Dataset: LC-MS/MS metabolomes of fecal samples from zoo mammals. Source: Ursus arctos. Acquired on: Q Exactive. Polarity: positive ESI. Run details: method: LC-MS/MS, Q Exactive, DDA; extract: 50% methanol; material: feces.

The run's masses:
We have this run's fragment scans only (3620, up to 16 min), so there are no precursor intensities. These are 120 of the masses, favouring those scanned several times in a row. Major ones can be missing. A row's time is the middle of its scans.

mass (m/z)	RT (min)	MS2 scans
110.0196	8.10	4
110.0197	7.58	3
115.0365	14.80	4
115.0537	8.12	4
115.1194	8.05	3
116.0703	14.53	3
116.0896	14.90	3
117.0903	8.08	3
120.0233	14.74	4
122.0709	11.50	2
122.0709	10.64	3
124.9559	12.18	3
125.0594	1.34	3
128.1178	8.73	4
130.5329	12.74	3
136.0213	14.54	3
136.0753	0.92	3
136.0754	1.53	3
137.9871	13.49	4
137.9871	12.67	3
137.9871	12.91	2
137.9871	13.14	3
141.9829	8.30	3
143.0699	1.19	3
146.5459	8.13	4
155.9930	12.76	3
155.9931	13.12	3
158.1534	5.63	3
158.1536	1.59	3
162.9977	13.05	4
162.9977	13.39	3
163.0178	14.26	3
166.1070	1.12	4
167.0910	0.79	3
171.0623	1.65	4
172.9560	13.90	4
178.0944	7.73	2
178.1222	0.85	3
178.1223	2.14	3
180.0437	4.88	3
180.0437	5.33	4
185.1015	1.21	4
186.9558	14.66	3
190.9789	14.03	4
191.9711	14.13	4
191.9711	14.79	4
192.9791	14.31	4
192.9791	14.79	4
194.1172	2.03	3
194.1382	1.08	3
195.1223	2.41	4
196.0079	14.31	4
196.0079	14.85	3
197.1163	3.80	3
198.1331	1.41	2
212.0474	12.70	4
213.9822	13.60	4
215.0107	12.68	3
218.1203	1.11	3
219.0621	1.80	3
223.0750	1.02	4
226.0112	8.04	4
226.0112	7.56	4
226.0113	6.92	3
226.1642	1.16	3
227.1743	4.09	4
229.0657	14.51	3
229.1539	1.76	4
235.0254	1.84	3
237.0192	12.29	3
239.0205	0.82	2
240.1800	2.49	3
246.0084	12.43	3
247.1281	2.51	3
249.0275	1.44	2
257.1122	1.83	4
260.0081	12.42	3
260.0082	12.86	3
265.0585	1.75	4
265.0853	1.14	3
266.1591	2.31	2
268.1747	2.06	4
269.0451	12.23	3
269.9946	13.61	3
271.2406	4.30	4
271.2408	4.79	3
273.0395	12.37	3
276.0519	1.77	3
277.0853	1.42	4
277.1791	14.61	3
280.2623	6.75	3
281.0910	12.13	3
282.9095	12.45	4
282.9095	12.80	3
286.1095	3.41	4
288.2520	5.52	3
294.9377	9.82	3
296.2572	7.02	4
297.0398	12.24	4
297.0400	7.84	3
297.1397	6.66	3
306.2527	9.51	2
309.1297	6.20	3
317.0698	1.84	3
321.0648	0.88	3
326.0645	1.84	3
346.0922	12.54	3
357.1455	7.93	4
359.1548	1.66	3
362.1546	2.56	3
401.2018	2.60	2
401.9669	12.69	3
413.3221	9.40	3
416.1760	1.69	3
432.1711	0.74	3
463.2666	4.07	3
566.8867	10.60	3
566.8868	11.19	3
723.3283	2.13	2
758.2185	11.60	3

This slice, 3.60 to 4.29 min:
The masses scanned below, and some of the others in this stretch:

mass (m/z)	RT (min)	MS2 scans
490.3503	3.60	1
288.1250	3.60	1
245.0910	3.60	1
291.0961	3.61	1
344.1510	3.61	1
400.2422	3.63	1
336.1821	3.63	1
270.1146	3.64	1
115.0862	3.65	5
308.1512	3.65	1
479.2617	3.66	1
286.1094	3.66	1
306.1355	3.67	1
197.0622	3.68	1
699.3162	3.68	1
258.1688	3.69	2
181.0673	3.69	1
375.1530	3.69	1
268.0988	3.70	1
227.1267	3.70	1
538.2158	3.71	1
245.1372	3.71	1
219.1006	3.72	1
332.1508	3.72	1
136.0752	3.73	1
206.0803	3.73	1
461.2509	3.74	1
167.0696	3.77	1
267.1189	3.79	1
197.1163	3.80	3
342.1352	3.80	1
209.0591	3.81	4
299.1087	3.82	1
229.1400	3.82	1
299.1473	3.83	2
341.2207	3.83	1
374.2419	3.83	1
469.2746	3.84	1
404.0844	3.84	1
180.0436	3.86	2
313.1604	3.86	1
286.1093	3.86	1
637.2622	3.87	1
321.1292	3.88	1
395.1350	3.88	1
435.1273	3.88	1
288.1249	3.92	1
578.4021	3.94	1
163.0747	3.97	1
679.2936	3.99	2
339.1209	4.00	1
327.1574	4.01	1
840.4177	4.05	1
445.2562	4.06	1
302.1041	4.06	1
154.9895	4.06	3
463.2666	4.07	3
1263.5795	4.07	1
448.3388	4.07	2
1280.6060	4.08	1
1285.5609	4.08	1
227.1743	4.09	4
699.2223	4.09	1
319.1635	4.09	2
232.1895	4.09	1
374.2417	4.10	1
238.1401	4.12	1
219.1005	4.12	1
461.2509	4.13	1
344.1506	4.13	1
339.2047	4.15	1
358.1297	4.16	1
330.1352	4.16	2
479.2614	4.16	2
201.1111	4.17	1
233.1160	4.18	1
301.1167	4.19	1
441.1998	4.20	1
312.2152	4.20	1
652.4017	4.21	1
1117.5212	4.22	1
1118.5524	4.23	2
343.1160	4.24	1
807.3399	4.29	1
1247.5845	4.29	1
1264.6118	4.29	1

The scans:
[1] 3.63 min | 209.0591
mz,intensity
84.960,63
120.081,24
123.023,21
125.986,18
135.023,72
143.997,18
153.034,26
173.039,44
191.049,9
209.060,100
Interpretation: Losses from the precursor: H2O to 191.049, 2 H2O to 173.039. Fragments with one fitting formula: 120.081 C8H10N+. No confident formula. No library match.

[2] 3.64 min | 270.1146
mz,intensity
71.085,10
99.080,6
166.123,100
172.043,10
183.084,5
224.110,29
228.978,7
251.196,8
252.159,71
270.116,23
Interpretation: Ion formula C13H20NO3S+; adduct and structure open. A better scan would help confirm this.
Fragment ions: 270.116 precursor | 224.110 C12H18NOS+ | 183.084 C10H15OS+ | 172.043 C7H10NO2S+ | 166.123 C10H16NO+ | 99.080 C6H11O+ | 71.085 C5H11+

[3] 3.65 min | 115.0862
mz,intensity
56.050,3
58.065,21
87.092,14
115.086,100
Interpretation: [M+H]+ of C5H10N2O; best candidate, uncertain: 1,3-Dimethyl-2-imidazolidinone, CN1CCN(C)C1=O.
Fragment ions: 115.086 precursor | 87.092 C4H11N2+ | 58.065 C3H8N+ | 56.050 C3H6N+
Chance of each structure for C5H10N2O [M+H]+: 1,3-Dimethyl-2-imidazolidinone, CN1CCN(C)C1=O 0.68 | 1-methylpiperazin-2-one, CN1CCNCC1=O 0.07 | other 0.25

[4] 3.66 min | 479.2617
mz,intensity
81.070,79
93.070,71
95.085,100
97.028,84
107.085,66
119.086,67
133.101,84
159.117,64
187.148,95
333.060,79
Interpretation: Fragments with one fitting formula: 159.117 C12H15+, 133.101 C10H13+, 119.086 C9H11+, 107.085 C8H11+, 97.028 C5H5O2+, 95.085 C7H11+, 93.070 C7H9+, 81.070 C6H9+. No confident formula. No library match.

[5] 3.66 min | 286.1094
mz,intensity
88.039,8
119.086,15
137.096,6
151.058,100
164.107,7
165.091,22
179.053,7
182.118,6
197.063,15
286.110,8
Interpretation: Tentative composition C13H20NO4S+.
Fragment ions: 286.110 precursor | 197.063 C10H13O2S+ | 182.118 C10H16NO2+ | 179.053 C10H11OS+ | 165.091 C10H13O2+ | 164.107 C10H14NO+ | 151.058 C9H11S+ | 137.096 C9H13O+ | 119.086 C9H11+ | 88.039 C3H6NO2+

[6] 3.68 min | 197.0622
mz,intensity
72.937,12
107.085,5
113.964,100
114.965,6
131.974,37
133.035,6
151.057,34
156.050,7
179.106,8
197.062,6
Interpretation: Losses from the precursor: CH2O2 to 151.057. Fragments with one fitting formula: 107.085 C8H11+. No confident formula. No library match.

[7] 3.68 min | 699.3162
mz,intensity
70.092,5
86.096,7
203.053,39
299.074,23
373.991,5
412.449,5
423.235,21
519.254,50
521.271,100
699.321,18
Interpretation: Losses from the precursor: C6H12O6 to 519.254. Fragments with one fitting formula: 86.096 C5H12N+. No confident formula. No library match.

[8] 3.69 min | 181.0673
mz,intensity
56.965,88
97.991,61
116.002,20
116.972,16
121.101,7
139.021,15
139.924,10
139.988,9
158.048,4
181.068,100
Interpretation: Tentative composition C10H13OS+. Another ion of the same compound would help confirm this. Much of the strong signal is not assigned to this ion.

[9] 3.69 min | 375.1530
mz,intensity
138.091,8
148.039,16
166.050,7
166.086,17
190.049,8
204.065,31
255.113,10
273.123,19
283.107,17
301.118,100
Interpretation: Ion C19H23N2O6+, likely [M+H]+ of C19H22N2O6; structure open.
Fragment ions: 301.118 C16H17N2O4+ | 283.107 C16H15N2O3+ | 273.123 C15H17N2O3+ | 255.113 C15H15N2O2+ | 204.065 C11H10NO3+ | 190.049 C10H8NO3+ | 166.086 C9H12NO2+ | 166.050 C8H8NO3+ | 148.039 C8H6NO2+ | 138.091 C8H12NO+

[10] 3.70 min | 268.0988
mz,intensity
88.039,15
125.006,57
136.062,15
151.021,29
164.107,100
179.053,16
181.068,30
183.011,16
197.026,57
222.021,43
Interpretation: Tentative composition C13H18NO3S+.
Fragment ions: 197.026 C9H9O3S+ | 183.011 C8H7O3S+ | 181.068 C10H13OS+ | 179.053 C10H11OS+ | 164.107 C10H14NO+ | 151.021 C8H7OS+ | 125.006 C6H5OS+ | 88.039 C3H6NO2+

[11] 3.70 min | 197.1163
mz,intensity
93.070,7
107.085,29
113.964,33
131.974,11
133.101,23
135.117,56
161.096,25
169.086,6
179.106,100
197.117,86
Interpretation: [M+H]+ of C11H16O3, probably Loliolide, CC1(C)CC(O)CC2(C)OC(=O)C=C12. Likely class: Benzofurans.
Fragment ions: 197.117 precursor | 179.106 C11H15O2+ | 169.086 C9H13O3+ | 161.096 C11H13O+ | 135.117 C10H15+ | 133.101 C10H13+ | 107.085 C8H11+ | 93.070 C7H9+
Chance of each structure for C11H16O3 [M+H]+: Loliolide, CC1(C)CC(O)CC2(C)OC(=O)C=C12 0.82 | other 0.18

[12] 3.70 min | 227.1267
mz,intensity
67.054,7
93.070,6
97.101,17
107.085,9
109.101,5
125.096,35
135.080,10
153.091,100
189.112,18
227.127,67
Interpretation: Ion formula C12H19O4+; adduct and structure open.
Fragment ions: 227.127 precursor | 189.112 C9H17O4+ | 153.091 C9H13O2+ | 135.080 C9H11O+ | 125.096 C8H13O+ | 109.101 C8H13+ | 107.085 C8H11+ | 97.101 C7H13+ | 93.070 C7H9+ | 67.054 C5H7+

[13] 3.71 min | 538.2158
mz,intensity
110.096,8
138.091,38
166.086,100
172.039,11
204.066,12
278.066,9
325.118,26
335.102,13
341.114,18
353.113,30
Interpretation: Ion C28H32N3O8+, likely [M+H]+ of C28H31N3O8; structure open.
Fragment ions: 353.113 C19H17N2O5+ | 341.114 C18H17N2O5+ | 335.102 C19H15N2O4+ | 325.118 C18H17N2O4+ | 278.066 C13H12NO6+ | 204.066 C11H10NO3+ | 172.039 C10H6NO2+ | 166.086 C9H12NO2+ | 138.091 C8H12NO+ | 110.096 C7H12N+

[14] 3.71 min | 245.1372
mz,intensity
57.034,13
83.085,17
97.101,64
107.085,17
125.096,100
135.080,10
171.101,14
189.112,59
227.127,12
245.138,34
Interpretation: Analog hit: Diethyl 2-methyl-3-oxosuccinate | CCOC(=O)C(=O)C(C)C(=O)OCC | [M+H]+ | delta +42.0470 | +C3H6. That gives C12H20O5 ([M+H]+). Treat the relationship as a lead only.
Fragment ions: 245.138 precursor | 189.112 C9H17O4+ | 171.101 C9H15O3+ | 135.080 C9H11O+ | 125.096 C8H13O+ | 107.085 C8H11+ | 97.101 C7H13+ | 83.085 C6H11+ | 57.034 C3H5O+

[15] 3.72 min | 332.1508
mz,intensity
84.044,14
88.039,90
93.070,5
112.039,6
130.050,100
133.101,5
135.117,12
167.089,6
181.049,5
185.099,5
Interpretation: Ion C15H26NO5S+, likely [M+H]+ of C15H25NO5S; structure open.
Fragment ions: 185.099 C10H17OS+ | 181.049 C9H9O4+ | 167.089 C10H15S+ | 135.117 C10H15+ | 133.101 C10H13+ | 130.050 C5H8NO3+ | 112.039 C5H6NO2+ | 93.070 C7H9+ | 88.039 C3H6NO2+ | 84.044 C4H6NO+

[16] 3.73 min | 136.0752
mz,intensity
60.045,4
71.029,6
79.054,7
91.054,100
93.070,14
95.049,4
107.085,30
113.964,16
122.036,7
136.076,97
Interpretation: Ion formula C8H10NO+; adduct and structure open.
Fragment ions: 136.076 precursor | 95.049 C6H7O+ | 93.070 C7H9+ | 91.054 C7H7+ | 79.054 C6H7+

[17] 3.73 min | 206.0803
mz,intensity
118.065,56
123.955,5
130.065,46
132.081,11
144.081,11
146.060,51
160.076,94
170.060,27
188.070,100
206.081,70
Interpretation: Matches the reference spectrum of Indolelactic acid. Formula C11H11NO3, ion [M+H]+, structure O=C(O)C(O)Cc1c[nH]c2ccccc12. Stereochemistry is not determined.
Fragment ions: 206.081 precursor | 188.070 C11H10NO2+ | 170.060 C11H8NO+ | 160.076 C10H10NO+ | 146.060 C9H8NO+ | 144.081 C10H10N+ | 132.081 C9H10N+ from *Cc1c[nH]c2ccccc12 | 130.065 C9H8N+ indolylmethyl (quinolinium) | 118.065 C8H8N+ from *c1c[nH]c2ccccc12

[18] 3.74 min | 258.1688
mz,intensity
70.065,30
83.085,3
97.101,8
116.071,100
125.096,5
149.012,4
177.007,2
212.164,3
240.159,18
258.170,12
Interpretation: Ion C13H24NO4+, likely [M+H]+ of C13H23NO4; structure open. Likely class: Carboxylic acids and derivatives.
Fragment ions: 258.170 precursor | 240.159 C13H22NO3+ | 125.096 C8H13O+ | 116.071 C5H10NO2+ | 97.101 C7H13+ | 70.065 C4H8N+
Chance of each structure for C13H23NO4 [M+H]+: CCCCCC(O)CC(=O)N1CCCC1C(=O)O (in silico) 0.15 | other 0.85

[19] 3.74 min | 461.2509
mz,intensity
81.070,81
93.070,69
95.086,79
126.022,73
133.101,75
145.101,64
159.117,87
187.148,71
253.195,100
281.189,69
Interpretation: Losses from the precursor: C6H12O6 to 281.189. Fragments with one fitting formula: 159.117 C12H15+, 145.101 C11H13+, 133.101 C10H13+, 95.086 C7H11+, 93.070 C7H9+, 81.070 C6H9+. No confident formula. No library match.

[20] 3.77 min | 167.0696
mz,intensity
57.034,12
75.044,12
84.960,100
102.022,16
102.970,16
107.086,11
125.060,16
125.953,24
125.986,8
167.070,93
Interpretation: Ion C9H11O3+, likely [M+H]+ of C9H10O3; structure open. Much of the strong signal is not assigned to this ion.

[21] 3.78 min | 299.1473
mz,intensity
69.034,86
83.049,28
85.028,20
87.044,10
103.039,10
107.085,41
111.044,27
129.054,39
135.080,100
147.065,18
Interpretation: Ion C15H23O6+, likely [M+H]+ of C15H22O6; structure open.
Fragment ions: 147.065 C6H11O4+ | 135.080 C9H11O+ | 129.054 C6H9O3+ | 111.044 C6H7O2+ | 107.085 C8H11+ | 103.039 C4H7O3+ | 87.044 C4H7O2+ | 85.028 C4H5O2+ | 83.049 C5H7O+ | 69.034 C4H5O+
Chance of each structure for C15H22O6 [M+H]+: Cc1ccc(C2OCC(O)C(C(O)C(O)CO)O2)cc1C 0.14 | Cc1ccc(C2OC(CO)C(O)C(C(O)CO)O2)cc1C 0.11 | Cc1ccc(C2OCC(O)C(C(O)C(O)CO)O2)c(C)c1 0.05 | other 0.70

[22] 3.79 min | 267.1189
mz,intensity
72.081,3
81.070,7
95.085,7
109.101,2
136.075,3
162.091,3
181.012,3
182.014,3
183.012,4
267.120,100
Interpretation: Elutes with scan 14, and together they fit one molecule, C12H20O5, as [M+H]+ there and [M+Na]+ here. Going by this scan only: Fragments with one fitting formula: 109.101 C8H13+, 95.085 C7H11+, 81.070 C6H9+, 72.081 C4H10N+. No confident formula. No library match.

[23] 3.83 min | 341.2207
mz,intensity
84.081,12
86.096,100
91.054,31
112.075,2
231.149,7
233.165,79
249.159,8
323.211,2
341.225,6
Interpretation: Ion C21H29N2O2+, likely [M+H]+ of C21H28N2O2; structure open.
Fragment ions: 341.225 precursor | 249.159 C14H21N2O2+ | 233.165 C14H21N2O+ | 231.149 C14H19N2O+ | 91.054 C7H7+ | 86.096 C5H12N+ | 84.081 C5H10N+

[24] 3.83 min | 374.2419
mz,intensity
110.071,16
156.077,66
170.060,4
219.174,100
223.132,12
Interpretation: Ion C21H32N3O3+, likely [M+H]+ of C21H31N3O3; structure open. Likely class: Carboxylic acids and derivatives.
Fragment ions: 223.132 C13H19O3+ | 219.174 C15H23O+ | 156.077 C6H10N3O2+ | 110.071 C5H8N3+
Chance of each structure for C21H31N3O3 [M+H]+: CC(C)(C)c1cc(CNC(Cc2cnc[nH]2)C(=O)O)cc(C(C)(C)C)c1O (in silico) 0.20 | other 0.80

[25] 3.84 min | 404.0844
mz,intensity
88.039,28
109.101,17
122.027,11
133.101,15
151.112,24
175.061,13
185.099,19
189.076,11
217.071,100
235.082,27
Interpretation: Fragments with one fitting formula: 151.112 C10H15O+, 133.101 C10H13+, 109.101 C8H13+, 88.039 C3H6NO2+. No confident formula. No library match.

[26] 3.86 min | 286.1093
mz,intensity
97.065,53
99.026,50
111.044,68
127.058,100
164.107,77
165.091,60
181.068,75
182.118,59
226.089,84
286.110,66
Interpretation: Ion C13H20NO4S+, likely [M+H]+ of C13H19NO4S; structure open.
Fragment ions: 286.110 precursor | 226.089 C11H16NO2S+ | 182.118 C10H16NO2+ | 181.068 C10H13OS+ | 165.091 C10H13O2+ | 164.107 C10H14NO+ | 127.058 C7H11S+ | 111.044 C6H7O2+ | 99.026 C5H7S+ | 97.065 C6H9O+

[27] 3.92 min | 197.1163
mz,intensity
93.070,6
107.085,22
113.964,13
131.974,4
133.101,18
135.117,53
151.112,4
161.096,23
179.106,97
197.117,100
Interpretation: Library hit: Loliolide; C11H16O3; [M+H]+; CC1(C)CC(O)CC2(C)OC(=O)C=C12. Stereochemistry is not determined. Compound class: Organoheterocyclic compounds > Benzofurans.
Fragment ions: 197.117 precursor | 179.106 C11H15O2+ | 161.096 C11H13O+ | 151.112 C10H15O+ | 135.117 C10H15+ | 133.101 C10H13+ | 107.085 C8H11+ | 93.070 C7H9+

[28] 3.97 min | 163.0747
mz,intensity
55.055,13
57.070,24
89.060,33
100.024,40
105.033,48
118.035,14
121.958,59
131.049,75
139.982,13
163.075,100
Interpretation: Tentative composition C10H11O2+.

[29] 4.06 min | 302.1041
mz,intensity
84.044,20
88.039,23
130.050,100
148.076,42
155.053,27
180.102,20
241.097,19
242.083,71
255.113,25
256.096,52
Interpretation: Tentative composition C13H20NO5S+. Likely class: Carboxylic acids and derivatives.
Fragment ions: 242.083 C11H16NO3S+ | 180.102 C10H14NO2+ | 155.053 C8H11OS+ | 148.076 C9H10NO+ | 130.050 C5H8NO3+ | 88.039 C3H6NO2+ | 84.044 C4H6NO+

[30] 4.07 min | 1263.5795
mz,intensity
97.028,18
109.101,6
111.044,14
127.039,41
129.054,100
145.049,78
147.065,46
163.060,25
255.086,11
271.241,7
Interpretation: Tentative composition C56H95O31+. Likely class: Prenol lipids.
Fragment ions: 271.241 C20H31+ | 255.086 C12H15O6+ | 163.060 C6H11O5+ | 147.065 C6H11O4+ | 145.049 C6H9O4+ | 129.054 C6H9O3+ | 127.039 C6H7O3+ | 111.044 C6H7O2+ | 109.101 C8H13+ | 97.028 C5H5O2+

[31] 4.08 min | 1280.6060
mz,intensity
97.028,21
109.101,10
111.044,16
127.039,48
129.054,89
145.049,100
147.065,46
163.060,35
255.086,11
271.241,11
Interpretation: Ion C56H98NO31+, likely [M+NH4]+ of C56H94O31; structure open.
Fragment ions: 255.086 C12H15O6+ | 163.060 C6H11O5+ | 147.065 C6H11O4+ | 145.049 C6H9O4+ | 129.054 C6H9O3+ | 127.039 C6H7O3+ | 111.044 C6H7O2+ | 109.101 C8H13+ | 97.028 C5H5O2+
Chance of each structure for C56H94O31 [M+NH4]+: C=CC(C)(CCC=C(C)CCC=C(C)CCC=C(C)COC1OC(COC2OC(C)C(O)C(O)C2O)C(O)C(O)C1OC1OC(CO)C(O)C(O)C1O)OC1OC(CO)C(OC2OC(CO)C(O)C(O)C2O)C(O)C1OC1OC(CO)C(O)C(O)C1O 0.05 | C=CC(C)(CCC=C(CO)CCC=C(C)CCC=C(C)COC1OC(COC2OC(C)C(O)C(O)C2O)C(OC2OC(C)C(OC3OC(CO)C(O)C(O)C3O)C(O)C2O)C(O)C1O)OC1OC(CO)C(OC2OC(CO)C(O)C(O)C2O)C(O)C1O 0.05 | other 0.90

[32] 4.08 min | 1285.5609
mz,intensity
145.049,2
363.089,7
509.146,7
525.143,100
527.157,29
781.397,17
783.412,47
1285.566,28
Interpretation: Appears at about the same time as scan 31, and the two masses fit one molecule, C56H94O31, as [M+NH4]+ there and [M+Na]+ here. That would make the ion C56H94NaO31+.

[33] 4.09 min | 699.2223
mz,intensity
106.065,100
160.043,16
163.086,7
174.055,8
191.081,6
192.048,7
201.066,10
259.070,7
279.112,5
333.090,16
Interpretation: Ion formula C32H39N6O8S2+; adduct and structure open. Likely class: Peptidomimetics.
Fragment ions: 192.048 C10H10NOS+ | 191.081 C10H11N2O2+ | 174.055 C10H8NO2+ | 163.086 C9H11N2O+ | 160.043 C6H10NO2S+ | 106.065 C7H8N+

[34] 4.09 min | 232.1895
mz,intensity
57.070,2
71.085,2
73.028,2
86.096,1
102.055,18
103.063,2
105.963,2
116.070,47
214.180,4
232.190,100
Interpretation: Ion formula C12H26NO3+; adduct and structure open.
Fragment ions: 232.190 precursor | 214.180 C12H24NO2+ | 116.070 C5H10NO2+ | 102.055 C4H8NO2+ | 73.028 C3H5O2+ | 71.085 C5H11+

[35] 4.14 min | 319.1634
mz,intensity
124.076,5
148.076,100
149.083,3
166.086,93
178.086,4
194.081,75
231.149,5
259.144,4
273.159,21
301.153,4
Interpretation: Ion C17H23N2O4+, likely [M+H]+ of C17H22N2O4; structure open.
Fragment ions: 301.153 C17H21N2O3+ | 273.159 C16H21N2O2+ | 231.149 C14H19N2O+ | 194.081 C10H12NO3+ | 166.086 C9H12NO2+ | 148.076 C9H10NO+ | 124.076 C7H10NO+

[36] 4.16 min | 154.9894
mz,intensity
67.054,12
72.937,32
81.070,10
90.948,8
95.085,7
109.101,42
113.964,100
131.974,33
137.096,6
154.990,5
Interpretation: Reads as iron adduct ion (FeC4H7N2O+).

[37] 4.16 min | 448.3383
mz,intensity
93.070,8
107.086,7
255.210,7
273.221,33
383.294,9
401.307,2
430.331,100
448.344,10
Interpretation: Ion formula C27H46NO4+; adduct and structure open. Likely class: Steroids and steroid derivatives.
Fragment ions: 448.344 precursor | 430.331 C27H44NO3+ | 383.294 C26H39O2+ | 273.221 C19H29O+ | 255.210 C19H27+ | 107.086 C8H11+ | 93.070 C7H9+

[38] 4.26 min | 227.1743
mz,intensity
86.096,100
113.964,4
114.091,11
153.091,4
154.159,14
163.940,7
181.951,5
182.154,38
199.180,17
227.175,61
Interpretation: Ion C12H23N2O2+, likely [M+H]+ of C12H22N2O2; structure open.
Fragment ions: 227.175 precursor | 199.180 C11H23N2O+ | 182.154 C11H20NO+ | 154.159 C10H20N+ | 114.091 C6H12NO+ | 86.096 C5H12N+
Chance of each structure for C12H22N2O2 [M+H]+: Cyclo(L-leucyl-leucyl), CC(C)CC1NC(=O)C(CC(C)C)NC1=O 0.51 | Cyclo-(Leu-Ile), CCC(C)C1N=C(O)C(CC(C)C)N=C1O 0.04 | other 0.45

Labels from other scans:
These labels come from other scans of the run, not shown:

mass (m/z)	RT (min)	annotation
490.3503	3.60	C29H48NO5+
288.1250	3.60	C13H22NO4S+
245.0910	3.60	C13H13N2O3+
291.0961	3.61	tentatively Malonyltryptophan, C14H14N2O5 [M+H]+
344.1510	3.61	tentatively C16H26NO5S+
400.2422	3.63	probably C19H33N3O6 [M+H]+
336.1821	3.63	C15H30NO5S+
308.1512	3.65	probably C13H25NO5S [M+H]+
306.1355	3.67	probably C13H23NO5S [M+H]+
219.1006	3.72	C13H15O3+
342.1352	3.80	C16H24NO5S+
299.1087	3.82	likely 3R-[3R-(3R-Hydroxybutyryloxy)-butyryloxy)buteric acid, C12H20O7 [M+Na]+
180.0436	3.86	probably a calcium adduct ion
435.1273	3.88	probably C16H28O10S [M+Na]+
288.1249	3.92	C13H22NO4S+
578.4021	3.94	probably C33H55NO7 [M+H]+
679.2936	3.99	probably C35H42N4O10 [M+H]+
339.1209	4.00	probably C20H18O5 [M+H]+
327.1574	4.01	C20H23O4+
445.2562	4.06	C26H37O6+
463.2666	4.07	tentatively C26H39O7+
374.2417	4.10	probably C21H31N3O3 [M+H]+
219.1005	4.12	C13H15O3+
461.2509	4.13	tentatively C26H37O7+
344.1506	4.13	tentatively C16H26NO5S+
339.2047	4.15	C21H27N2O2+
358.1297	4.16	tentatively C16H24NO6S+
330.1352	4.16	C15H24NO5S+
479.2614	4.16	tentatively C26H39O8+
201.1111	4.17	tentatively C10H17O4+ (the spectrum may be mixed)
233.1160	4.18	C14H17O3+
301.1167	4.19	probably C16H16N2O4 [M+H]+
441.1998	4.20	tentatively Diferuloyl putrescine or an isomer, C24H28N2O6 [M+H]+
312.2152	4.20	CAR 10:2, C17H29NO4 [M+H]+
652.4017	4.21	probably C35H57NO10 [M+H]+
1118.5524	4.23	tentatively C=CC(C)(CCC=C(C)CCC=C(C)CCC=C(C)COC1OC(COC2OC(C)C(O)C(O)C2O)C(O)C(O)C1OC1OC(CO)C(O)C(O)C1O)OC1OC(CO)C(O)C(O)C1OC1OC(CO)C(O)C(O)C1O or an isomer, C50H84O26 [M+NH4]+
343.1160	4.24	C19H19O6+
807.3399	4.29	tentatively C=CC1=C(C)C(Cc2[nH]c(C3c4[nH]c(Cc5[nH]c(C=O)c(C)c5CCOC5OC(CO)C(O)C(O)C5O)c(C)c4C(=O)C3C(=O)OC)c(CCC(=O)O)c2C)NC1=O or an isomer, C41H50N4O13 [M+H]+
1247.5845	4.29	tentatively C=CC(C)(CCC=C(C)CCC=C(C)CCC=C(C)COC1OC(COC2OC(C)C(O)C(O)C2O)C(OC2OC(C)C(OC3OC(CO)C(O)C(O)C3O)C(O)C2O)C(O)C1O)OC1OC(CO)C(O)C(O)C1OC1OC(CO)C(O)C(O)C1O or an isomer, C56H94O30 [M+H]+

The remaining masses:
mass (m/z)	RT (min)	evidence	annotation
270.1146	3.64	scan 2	probably C13H20NO3S+
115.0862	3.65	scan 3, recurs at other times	tentatively 1,3-Dimethyl-2-imidazolidinone, C5H10N2O [M+H]+ (perhaps background, or a peak's tail)
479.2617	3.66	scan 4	no label
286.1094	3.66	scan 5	tentatively C13H20NO4S+
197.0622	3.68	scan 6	no label
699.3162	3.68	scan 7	no label
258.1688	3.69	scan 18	probably C13H23NO4 [M+H]+
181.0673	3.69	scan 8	tentatively C10H13OS+ (the spectrum may be mixed)
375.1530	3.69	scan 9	probably C19H22N2O6 [M+H]+
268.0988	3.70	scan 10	tentatively C13H18NO3S+
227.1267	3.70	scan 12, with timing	probably [M+H-H2O]+ of the molecule that gives 245.1372 (C12H20O5)
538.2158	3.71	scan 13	probably C28H31N3O8 [M+H]+
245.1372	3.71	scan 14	probably C12H20O5 [M+H]+
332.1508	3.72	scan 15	probably C15H25NO5S [M+H]+
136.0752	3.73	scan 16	C8H10NO+
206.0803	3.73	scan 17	putatively Indolelactic acid, C11H11NO3 [M+H]+
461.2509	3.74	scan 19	no label
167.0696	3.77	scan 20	probably C9H10O3 [M+H]+ (the spectrum may be mixed)
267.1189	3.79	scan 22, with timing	probably [M+Na]+ of the molecule that gives 245.1372 (C12H20O5)
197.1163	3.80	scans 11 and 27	likely Loliolide, C11H16O3 [M+H]+
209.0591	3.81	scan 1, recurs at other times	no label (perhaps background, or a peak's tail)
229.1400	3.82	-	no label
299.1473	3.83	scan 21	probably C15H22O6 [M+H]+
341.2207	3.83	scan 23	probably C21H28N2O2 [M+H]+
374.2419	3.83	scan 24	probably C21H31N3O3 [M+H]+
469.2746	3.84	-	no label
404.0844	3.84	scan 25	no label
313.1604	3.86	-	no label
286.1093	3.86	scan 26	probably C13H19NO4S [M+H]+
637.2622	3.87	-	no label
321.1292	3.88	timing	probably [M+Na]+ of the molecule that gives 299.1473 (C15H22O6)
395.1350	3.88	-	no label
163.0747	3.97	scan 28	tentatively C10H11O2+
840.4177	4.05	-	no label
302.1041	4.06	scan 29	tentatively C13H20NO5S+
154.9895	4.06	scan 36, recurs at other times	probably an iron adduct ion (perhaps background, or a peak's tail)
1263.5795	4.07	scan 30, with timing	probably [M+H]+ of the molecule that gives 1280.6060 (C56H94O31)
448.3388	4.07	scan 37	C27H46NO4+
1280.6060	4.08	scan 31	probably C56H94O31 [M+NH4]+
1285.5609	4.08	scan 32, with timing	probably [M+Na]+ of the molecule that gives 1280.6060 (C56H94O31)
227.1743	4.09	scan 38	probably C12H22N2O2 [M+H]+
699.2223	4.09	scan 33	C32H39N6O8S2+
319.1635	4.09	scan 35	probably C17H22N2O4 [M+H]+
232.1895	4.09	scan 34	C12H26NO3+
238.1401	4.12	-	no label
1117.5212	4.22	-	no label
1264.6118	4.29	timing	probably [M+NH4]+ of the molecule that gives 1247.5845 (C56H94O30)

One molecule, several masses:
- At 3.71 min, 3 masses probably come from one molecule, C12H20O5: 245.1372 [M+H]+, 267.1189 [M+Na]+ and 227.1267 [M+H-H2O]+.
- At 3.83 min, 2 masses probably come from one molecule, C15H22O6: 299.1473 [M+H]+ and 321.1292 [M+Na]+.
- At 4.08 min, 3 masses probably come from one molecule, C56H94O31: 1280.6060 [M+NH4]+, 1263.5795 [M+H]+ and 1285.5609 [M+Na]+.
- At 4.29 min, 2 masses probably come from one molecule, tentatively C=CC(C)(CCC=C(C)CCC=C(C)CCC=C(C)COC1OC(COC2OC(C)C(O)C(O)C2O)C(OC2OC(C)C(OC3OC(CO)C(O)C(O)C3O)C(O)C2O)C(O)C1O)OC1OC(CO)C(O)C(O)C1OC1OC(CO)C(O)C(O)C1O or an isomer (C56H94O30): 1247.5845 [M+H]+ and 1264.6118 [M+NH4]+.